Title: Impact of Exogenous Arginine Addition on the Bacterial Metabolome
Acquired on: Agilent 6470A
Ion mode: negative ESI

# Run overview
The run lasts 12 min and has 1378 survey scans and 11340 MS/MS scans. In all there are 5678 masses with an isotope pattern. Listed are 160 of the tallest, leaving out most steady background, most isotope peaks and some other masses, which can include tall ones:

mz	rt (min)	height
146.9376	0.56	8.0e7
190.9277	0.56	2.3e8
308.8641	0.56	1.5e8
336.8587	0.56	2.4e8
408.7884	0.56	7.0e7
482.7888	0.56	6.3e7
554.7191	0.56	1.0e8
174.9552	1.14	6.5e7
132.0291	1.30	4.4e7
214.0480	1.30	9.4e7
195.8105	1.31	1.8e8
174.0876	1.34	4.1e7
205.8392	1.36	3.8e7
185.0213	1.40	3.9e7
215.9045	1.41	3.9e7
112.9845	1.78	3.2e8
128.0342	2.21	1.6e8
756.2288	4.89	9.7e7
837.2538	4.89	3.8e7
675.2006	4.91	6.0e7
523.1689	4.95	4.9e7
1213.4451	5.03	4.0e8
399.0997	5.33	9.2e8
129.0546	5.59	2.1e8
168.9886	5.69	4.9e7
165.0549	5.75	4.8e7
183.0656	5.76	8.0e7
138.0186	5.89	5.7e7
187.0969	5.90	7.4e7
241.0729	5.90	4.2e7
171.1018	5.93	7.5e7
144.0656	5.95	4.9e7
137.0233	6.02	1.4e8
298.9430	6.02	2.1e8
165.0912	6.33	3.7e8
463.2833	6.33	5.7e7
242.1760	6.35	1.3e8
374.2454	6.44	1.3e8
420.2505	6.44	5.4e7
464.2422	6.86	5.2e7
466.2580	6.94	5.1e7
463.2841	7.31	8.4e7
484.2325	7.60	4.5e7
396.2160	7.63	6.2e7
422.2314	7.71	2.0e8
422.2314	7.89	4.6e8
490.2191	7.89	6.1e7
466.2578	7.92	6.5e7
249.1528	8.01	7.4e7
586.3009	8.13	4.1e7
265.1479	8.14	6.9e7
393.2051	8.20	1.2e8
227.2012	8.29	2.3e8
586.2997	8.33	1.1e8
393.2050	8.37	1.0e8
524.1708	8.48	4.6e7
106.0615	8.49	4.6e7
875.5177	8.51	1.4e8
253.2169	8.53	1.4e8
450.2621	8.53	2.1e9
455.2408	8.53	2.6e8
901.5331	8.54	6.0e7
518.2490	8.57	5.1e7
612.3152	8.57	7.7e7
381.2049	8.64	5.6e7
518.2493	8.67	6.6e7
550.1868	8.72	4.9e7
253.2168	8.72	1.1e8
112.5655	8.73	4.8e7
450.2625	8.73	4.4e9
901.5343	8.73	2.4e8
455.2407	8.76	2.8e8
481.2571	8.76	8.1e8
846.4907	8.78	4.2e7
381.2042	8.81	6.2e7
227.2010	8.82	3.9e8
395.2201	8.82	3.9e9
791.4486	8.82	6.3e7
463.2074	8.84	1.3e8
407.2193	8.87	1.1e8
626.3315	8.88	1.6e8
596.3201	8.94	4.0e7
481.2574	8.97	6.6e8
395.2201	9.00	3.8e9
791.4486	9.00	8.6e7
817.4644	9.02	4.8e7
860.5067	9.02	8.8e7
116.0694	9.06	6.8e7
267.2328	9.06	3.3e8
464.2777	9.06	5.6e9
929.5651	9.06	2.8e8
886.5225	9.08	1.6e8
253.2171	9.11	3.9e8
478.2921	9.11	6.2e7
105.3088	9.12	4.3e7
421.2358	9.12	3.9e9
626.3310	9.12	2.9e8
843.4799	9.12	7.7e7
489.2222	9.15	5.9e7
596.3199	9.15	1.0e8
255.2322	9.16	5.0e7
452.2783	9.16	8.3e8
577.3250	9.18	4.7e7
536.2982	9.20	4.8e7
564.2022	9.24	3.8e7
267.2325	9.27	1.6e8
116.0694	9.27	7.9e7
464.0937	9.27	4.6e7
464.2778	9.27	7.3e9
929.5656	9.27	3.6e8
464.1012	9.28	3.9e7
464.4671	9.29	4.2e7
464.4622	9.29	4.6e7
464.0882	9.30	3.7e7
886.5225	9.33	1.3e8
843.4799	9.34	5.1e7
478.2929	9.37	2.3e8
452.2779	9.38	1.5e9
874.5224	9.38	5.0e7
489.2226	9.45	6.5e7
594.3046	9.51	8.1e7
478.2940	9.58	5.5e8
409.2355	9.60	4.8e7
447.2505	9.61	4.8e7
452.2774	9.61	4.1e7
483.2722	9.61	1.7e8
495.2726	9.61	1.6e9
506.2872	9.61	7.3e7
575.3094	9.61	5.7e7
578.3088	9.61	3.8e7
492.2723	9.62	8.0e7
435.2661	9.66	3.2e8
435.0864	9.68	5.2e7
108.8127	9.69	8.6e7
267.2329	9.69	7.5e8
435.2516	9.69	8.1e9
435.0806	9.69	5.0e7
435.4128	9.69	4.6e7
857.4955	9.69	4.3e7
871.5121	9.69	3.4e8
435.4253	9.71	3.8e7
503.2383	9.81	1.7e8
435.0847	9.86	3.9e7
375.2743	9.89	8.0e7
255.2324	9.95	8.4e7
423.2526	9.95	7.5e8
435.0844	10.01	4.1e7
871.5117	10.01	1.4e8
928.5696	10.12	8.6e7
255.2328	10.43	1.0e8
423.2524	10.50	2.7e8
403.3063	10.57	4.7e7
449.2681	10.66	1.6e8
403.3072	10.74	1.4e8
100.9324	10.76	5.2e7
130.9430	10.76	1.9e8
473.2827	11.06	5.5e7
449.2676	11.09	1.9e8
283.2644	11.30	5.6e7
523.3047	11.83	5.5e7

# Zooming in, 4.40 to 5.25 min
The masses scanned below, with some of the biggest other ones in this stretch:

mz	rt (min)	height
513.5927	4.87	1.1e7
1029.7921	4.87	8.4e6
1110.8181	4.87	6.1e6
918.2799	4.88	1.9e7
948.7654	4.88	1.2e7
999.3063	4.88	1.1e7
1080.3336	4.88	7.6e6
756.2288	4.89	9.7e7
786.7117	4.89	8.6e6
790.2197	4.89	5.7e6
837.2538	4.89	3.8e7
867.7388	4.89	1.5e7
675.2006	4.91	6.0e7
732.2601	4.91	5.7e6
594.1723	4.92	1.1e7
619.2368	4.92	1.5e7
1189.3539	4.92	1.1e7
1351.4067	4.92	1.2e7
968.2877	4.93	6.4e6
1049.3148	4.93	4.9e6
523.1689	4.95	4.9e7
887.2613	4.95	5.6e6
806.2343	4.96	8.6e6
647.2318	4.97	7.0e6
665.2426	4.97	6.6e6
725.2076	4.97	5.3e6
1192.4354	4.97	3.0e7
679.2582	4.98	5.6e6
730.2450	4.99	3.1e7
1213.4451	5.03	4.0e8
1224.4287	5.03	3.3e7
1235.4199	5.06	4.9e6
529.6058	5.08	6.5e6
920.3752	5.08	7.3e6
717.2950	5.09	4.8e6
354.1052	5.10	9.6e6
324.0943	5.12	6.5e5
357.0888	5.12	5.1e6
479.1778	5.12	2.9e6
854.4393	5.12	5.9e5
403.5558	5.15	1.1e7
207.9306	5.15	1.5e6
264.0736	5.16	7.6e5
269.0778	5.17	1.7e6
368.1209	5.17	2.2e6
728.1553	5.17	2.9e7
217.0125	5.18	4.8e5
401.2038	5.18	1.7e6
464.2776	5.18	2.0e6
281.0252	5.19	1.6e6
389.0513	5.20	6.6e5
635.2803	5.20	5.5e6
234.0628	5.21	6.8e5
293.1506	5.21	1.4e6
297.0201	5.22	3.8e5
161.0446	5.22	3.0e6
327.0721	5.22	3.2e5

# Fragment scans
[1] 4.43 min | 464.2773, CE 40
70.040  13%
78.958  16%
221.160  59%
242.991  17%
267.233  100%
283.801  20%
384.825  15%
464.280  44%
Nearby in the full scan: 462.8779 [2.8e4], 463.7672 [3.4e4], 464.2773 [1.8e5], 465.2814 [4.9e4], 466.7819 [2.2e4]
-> The ion is C22H43NO7P-. A better scan would help confirm this.

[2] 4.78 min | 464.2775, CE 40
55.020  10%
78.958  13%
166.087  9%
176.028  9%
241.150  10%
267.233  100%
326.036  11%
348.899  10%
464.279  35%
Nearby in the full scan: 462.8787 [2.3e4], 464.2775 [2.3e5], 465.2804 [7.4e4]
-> Likely the lipid LPE 17:1 (C22H44NO7P, [M-H]-).
Fragment ions: 55.020 C3H3O-; 78.958 O3P-; 166.087 C9H12NO2-; 267.233 C17H31O2-; 464.279 precursor

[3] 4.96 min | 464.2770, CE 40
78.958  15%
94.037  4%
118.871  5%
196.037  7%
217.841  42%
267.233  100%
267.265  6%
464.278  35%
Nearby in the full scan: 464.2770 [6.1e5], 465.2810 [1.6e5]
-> [M-H]- of LPE 17:1, C22H44NO7P (rule-based lipid annotation).
Fragment ions: 78.958 O3P-; 196.037 C5H11NO5P-; 267.233 C17H31O2-; 464.278 precursor

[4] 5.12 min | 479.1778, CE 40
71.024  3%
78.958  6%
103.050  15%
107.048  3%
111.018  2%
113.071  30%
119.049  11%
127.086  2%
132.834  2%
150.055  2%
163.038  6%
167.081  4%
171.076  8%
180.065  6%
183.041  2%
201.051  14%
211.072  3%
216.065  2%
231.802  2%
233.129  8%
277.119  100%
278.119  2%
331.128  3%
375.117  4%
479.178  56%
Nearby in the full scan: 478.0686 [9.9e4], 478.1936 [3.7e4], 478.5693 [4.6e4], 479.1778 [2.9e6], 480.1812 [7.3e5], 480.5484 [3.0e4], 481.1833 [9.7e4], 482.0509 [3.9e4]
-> Likely formula C21H28N4O9 ([M-H]-, ion C21H27N4O9-).
Chance of each structure for C21H28N4O9 [M-H]-: NC(CO)C(=O)NC(CC(=O)O)C(=O)N1CCCC1C(=O)NC(Cc1ccc(O)cc1)C(=O)O (in silico), p=0.17; something else, p=0.83
Fragment ions: 103.050 C3H7N2O2-; 113.071 C5H9N2O-; 119.049 C8H7O-; 163.038 C9H7O3-; 167.081 C8H11N2O2-; 171.076 C7H11N2O3-; 180.065 C9H10NO3-; 201.051 C7H9N2O5-; 233.129 C13H17N2O2-; 277.119 C14H17N2O4-; 479.178 precursor

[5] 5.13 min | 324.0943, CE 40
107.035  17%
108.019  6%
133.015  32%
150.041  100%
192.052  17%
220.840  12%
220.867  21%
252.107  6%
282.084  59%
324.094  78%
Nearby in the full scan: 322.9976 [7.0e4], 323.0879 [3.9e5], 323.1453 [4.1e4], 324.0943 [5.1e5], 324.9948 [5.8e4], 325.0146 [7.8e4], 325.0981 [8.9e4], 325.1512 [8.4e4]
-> The ion is C12H14N5O6-. Likely class: Purine nucleosides.
Fragment ions: 107.035 C3H7O4-; 150.041 C5H4N5O-; 192.052 C7H6N5O2-; 282.084 C10H12N5O5-; 324.094 precursor

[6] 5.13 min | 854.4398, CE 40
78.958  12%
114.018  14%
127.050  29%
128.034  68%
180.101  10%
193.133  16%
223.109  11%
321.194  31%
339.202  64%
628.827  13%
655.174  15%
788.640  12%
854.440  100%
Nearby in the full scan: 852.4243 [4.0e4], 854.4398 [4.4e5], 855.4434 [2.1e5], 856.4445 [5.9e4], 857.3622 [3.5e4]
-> Formula: undetermined. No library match.

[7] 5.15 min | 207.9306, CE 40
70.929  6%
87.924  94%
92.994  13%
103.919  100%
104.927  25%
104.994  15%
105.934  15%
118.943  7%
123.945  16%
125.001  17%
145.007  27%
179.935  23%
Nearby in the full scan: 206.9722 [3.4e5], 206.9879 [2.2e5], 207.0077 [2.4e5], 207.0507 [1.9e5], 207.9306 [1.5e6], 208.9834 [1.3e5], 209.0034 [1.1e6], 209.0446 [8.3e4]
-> Reads as inorganic or metal-containing ion.

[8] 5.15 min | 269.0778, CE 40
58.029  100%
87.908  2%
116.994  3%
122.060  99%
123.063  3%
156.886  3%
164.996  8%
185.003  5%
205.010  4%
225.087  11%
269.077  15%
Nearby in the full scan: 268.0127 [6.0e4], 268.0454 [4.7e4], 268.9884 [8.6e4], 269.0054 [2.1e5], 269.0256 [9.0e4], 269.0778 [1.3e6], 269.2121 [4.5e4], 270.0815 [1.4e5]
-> Ion formula probably C11H13N2O6-.
Fragment ions: 58.029 C2H4NO-; 122.060 C7H8NO-; 225.087 C10H13N2O4-; 269.077 precursor

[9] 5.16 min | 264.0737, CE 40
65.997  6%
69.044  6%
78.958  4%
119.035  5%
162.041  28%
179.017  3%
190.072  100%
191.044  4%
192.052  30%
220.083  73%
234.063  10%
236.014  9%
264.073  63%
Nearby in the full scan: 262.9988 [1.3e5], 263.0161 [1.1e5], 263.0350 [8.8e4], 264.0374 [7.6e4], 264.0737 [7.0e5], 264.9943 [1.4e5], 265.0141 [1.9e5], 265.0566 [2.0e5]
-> The ion is C10H10N5O4-. Likely class: Pteridines and derivatives.
Fragment ions: 65.997 C3NO-; 162.041 C6H4N5O-; 190.072 C8H8N5O-; 191.044 C9H7N2O3-; 192.052 C7H6N5O2-; 220.083 C9H10N5O2-; 264.073 precursor

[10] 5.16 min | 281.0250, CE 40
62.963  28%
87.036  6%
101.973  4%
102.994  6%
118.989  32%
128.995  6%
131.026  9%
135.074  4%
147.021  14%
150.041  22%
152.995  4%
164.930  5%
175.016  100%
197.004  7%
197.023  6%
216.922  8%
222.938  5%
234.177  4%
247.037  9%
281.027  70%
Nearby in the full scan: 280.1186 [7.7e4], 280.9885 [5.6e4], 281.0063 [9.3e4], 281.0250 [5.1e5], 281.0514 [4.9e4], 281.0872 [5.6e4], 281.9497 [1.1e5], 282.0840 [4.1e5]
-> Ranked ion formulas (unconfirmed): C9H14O6PS- 0.27. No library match.

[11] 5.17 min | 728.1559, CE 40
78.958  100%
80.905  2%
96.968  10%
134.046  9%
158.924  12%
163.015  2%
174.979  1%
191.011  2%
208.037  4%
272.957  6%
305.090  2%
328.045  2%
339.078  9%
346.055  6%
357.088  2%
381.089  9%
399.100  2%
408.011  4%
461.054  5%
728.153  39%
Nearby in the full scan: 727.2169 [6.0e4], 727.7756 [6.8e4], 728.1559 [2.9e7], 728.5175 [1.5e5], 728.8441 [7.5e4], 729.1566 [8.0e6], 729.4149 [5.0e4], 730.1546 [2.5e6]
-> Likely formula C23H37N7O14P2S ([M-H]-, ion C23H36N7O14P2S-). Likely class: Fatty Acyls.
Chance of each structure for C23H37N7O14P2S [M-H]-: 3'-dephospho-acetyl-coenzyme A, CC(=O)SCCNC(=O)CCNC(=O)C(O)C(C)(C)COP(=O)(O)OP(=O)(O)OCC1OC(n2cnc3c(N)ncnc32)C(O)C1O, p=0.43; something else, p=0.57
Fragment ions: 78.958 O3P-; 96.968 H2O4P-; 728.153 precursor

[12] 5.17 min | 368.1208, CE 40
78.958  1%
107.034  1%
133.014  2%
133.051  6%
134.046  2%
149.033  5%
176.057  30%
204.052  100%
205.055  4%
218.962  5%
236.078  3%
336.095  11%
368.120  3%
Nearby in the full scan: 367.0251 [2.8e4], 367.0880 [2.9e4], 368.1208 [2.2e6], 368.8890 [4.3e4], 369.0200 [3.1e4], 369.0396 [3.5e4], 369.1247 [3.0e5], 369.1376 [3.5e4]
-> Likely formula C14H19N5O7 ([M-H]-, ion C14H18N5O7-). Likely class: Purine nucleosides.
Chance of each structure for C14H19N5O7 [M-H]-: N2-(1-Methoxycarbonylethyl)guanosine, COC(=O)C(C)Nc1nc2c(ncn2C2OC(CO)C(O)C2O)c(=O)[nH]1, p=0.46; something else, p=0.54
Fragment ions: 176.057 C7H6N5O-; 204.052 C8H6N5O2-; 336.095 C13H14N5O6-; 368.120 precursor

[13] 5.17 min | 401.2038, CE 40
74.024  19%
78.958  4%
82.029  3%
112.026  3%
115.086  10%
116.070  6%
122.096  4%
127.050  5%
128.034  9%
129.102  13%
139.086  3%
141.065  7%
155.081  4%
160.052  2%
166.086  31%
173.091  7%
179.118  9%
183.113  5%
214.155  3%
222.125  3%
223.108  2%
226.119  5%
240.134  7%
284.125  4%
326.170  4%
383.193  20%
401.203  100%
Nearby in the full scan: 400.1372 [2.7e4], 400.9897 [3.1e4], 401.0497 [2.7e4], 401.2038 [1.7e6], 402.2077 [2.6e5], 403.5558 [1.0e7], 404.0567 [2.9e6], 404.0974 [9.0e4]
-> Ion formula probably C17H29N4O7-.
Fragment ions: 74.024 C2H4NO2-; 82.029 C4H4NO-; 115.086 C5H11N2O-; 116.070 C5H10NO2-; 127.050 C5H7N2O2-; 128.034 C5H6NO3-; 129.102 C6H13N2O-; 139.086 C7H11N2O-; 141.065 C6H9N2O2-; 155.081 C7H11N2O2-; 166.086 C9H12NO2-; 173.091 C7H13N2O3-; 179.118 C10H15N2O-; 183.113 C9H15N2O2-; 214.155 C10H20N3O2-; 223.108 C11H15N2O3-; 240.134 C11H18N3O3-; 326.170 C15H24N3O5-; 383.193 C17H27N4O6-; 401.203 precursor

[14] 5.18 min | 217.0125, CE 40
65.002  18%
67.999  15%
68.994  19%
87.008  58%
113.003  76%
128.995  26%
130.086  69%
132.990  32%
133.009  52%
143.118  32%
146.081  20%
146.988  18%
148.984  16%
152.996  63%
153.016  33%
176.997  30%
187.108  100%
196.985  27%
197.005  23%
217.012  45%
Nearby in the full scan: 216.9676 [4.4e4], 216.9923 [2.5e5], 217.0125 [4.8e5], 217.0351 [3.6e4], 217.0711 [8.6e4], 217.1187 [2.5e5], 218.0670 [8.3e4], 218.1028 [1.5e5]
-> Ion formula probably C6H5F4O4-. A better scan would help confirm this. The spectrum may be mixed.
Fragment ions: 65.002 C4HO-; 68.994 CF3-; 87.008 C3H3O3-; 113.003 C5H2FO2-; 132.990 C5F3O-; 133.009 C5H3F2O2-; 146.988 C5HF2O3-; 148.984 C5F3O2-; 152.996 C5HF4O-; 153.016 C5H4F3O2-; 197.005 C6H4F3O4-; 217.012 precursor

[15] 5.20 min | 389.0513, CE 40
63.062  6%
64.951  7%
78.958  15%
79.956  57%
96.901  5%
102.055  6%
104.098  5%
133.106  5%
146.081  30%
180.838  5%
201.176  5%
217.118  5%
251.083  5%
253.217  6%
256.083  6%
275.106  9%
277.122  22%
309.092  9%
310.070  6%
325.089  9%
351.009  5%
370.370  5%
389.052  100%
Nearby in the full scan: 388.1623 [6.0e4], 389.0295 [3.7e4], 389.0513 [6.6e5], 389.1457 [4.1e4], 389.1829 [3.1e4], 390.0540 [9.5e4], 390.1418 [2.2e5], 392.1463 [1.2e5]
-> Neutral losses: SO3 to 309.092. Formula: undetermined. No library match.

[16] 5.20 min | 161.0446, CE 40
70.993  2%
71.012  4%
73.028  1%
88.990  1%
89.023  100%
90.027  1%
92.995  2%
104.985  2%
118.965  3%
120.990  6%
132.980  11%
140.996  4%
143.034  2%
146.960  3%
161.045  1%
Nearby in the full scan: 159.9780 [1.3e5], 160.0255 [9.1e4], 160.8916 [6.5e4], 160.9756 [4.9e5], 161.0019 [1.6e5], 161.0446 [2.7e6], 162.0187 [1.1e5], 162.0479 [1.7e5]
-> The ion is C6H9O5-.
Fragment ions: 89.023 C3H5O3-; 161.045 precursor

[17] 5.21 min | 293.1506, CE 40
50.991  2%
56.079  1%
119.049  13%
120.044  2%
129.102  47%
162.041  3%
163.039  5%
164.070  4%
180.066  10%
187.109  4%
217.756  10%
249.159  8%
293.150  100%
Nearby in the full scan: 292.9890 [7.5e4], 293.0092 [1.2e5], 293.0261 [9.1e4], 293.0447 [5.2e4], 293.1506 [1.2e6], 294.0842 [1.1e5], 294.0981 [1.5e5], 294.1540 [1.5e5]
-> The ion is C15H21N2O4-. Likely class: Carboxylic acids and derivatives.
Fragment ions: 119.049 C8H7O-; 129.102 C6H13N2O-; 163.039 C9H7O3-; 164.070 C9H10NO2-; 180.066 C9H10NO3-; 187.109 C8H15N2O3-; 249.159 C14H21N2O2-; 293.150 precursor

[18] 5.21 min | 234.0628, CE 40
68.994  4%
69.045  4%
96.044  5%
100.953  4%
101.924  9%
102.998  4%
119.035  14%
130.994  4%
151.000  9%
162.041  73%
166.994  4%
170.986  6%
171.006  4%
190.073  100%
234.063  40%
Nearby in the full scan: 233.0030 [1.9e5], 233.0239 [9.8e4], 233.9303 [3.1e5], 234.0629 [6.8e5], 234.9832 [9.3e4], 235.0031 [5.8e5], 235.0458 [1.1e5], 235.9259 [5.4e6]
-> Likely formula C9H9N5O3 ([M-H]-, ion C9H8N5O3-). Likely class: Pteridines and derivatives.
Fragment ions: 96.044 C5H6NO-; 119.035 C5H3N4-; 162.041 C6H4N5O-; 190.073 C8H8N5O-; 234.063 precursor

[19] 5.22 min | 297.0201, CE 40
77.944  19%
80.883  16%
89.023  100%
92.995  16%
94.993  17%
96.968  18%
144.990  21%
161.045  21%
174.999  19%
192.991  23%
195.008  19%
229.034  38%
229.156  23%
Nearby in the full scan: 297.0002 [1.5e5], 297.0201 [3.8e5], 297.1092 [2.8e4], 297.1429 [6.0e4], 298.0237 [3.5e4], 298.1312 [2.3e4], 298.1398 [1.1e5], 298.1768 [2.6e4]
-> Ion formula probably C8H7F6O5-. This ion alone may not settle the call.
Fragment ions: 89.023 C3H5O3-; 92.995 C3F3-; 174.999 C7H2F3O2-; 195.008 C4H4F5O3-

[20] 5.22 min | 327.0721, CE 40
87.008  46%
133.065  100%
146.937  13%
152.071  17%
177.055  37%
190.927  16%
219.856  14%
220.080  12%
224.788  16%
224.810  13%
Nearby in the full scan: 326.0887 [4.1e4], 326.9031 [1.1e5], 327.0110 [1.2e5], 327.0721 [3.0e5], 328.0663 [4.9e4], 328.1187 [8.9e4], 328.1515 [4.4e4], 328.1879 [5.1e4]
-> Likely formula C14H16O9 ([M-H]-, ion C14H15O9-). The spectrum may be mixed.
Chance of each structure for C14H16O9 [M-H]-: Sephchc, C=C(OC1C=CC(C(=O)CCC(=O)O)C(C(=O)O)C1O)C(=O)O, p=0.43; C=C(OC1CC=C(C(=O)CCC(=O)O)C(C(=O)O)C1O)C(=O)O, p=0.18; something else, p=0.39
Fragment ions: 87.008 C3H3O3-; 133.065 C9H9O-; 177.055 C10H9O3-

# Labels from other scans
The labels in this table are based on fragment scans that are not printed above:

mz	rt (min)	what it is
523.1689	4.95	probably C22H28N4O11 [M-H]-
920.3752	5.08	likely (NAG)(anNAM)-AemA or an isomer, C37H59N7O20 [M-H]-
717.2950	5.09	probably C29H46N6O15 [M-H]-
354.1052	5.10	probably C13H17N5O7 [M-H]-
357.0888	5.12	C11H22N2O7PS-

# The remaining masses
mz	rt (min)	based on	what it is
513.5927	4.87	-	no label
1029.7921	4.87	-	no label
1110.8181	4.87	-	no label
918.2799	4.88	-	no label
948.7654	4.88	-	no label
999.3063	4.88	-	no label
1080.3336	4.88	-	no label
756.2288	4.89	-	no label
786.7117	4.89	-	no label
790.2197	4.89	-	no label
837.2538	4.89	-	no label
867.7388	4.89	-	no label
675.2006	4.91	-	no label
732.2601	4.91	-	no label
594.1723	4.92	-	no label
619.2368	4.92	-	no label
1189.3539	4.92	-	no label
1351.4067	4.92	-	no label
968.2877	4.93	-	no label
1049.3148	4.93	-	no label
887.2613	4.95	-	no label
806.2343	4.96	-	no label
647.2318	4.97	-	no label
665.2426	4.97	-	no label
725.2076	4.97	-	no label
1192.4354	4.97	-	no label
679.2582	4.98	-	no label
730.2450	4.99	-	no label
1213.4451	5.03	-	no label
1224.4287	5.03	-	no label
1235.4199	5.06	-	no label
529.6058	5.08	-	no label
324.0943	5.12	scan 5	C12H14N5O6-
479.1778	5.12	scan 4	probably C21H28N4O9 [M-H]-
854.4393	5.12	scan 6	no label
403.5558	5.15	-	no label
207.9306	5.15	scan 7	probably an inorganic or metal-containing ion
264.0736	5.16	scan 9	C10H10N5O4-
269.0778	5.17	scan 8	tentatively C11H13N2O6-
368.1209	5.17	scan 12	probably C14H19N5O7 [M-H]-
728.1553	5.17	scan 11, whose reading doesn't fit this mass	no label
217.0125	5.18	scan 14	tentatively C6H5F4O4- (the spectrum may be mixed)
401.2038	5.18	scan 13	tentatively C17H29N4O7-
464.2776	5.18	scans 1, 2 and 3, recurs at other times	likely LPE 17:1, C22H44NO7P [M-H]-, often an added standard (perhaps background, or a peak's tail)
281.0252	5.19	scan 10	no label
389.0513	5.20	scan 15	no label
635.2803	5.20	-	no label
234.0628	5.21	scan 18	probably C9H9N5O3 [M-H]-
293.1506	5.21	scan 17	C15H21N2O4-
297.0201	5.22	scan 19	tentatively C8H7F6O5-
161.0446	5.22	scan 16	C6H9O5-
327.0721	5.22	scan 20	probably C14H16O9 [M-H]- (the spectrum may be mixed)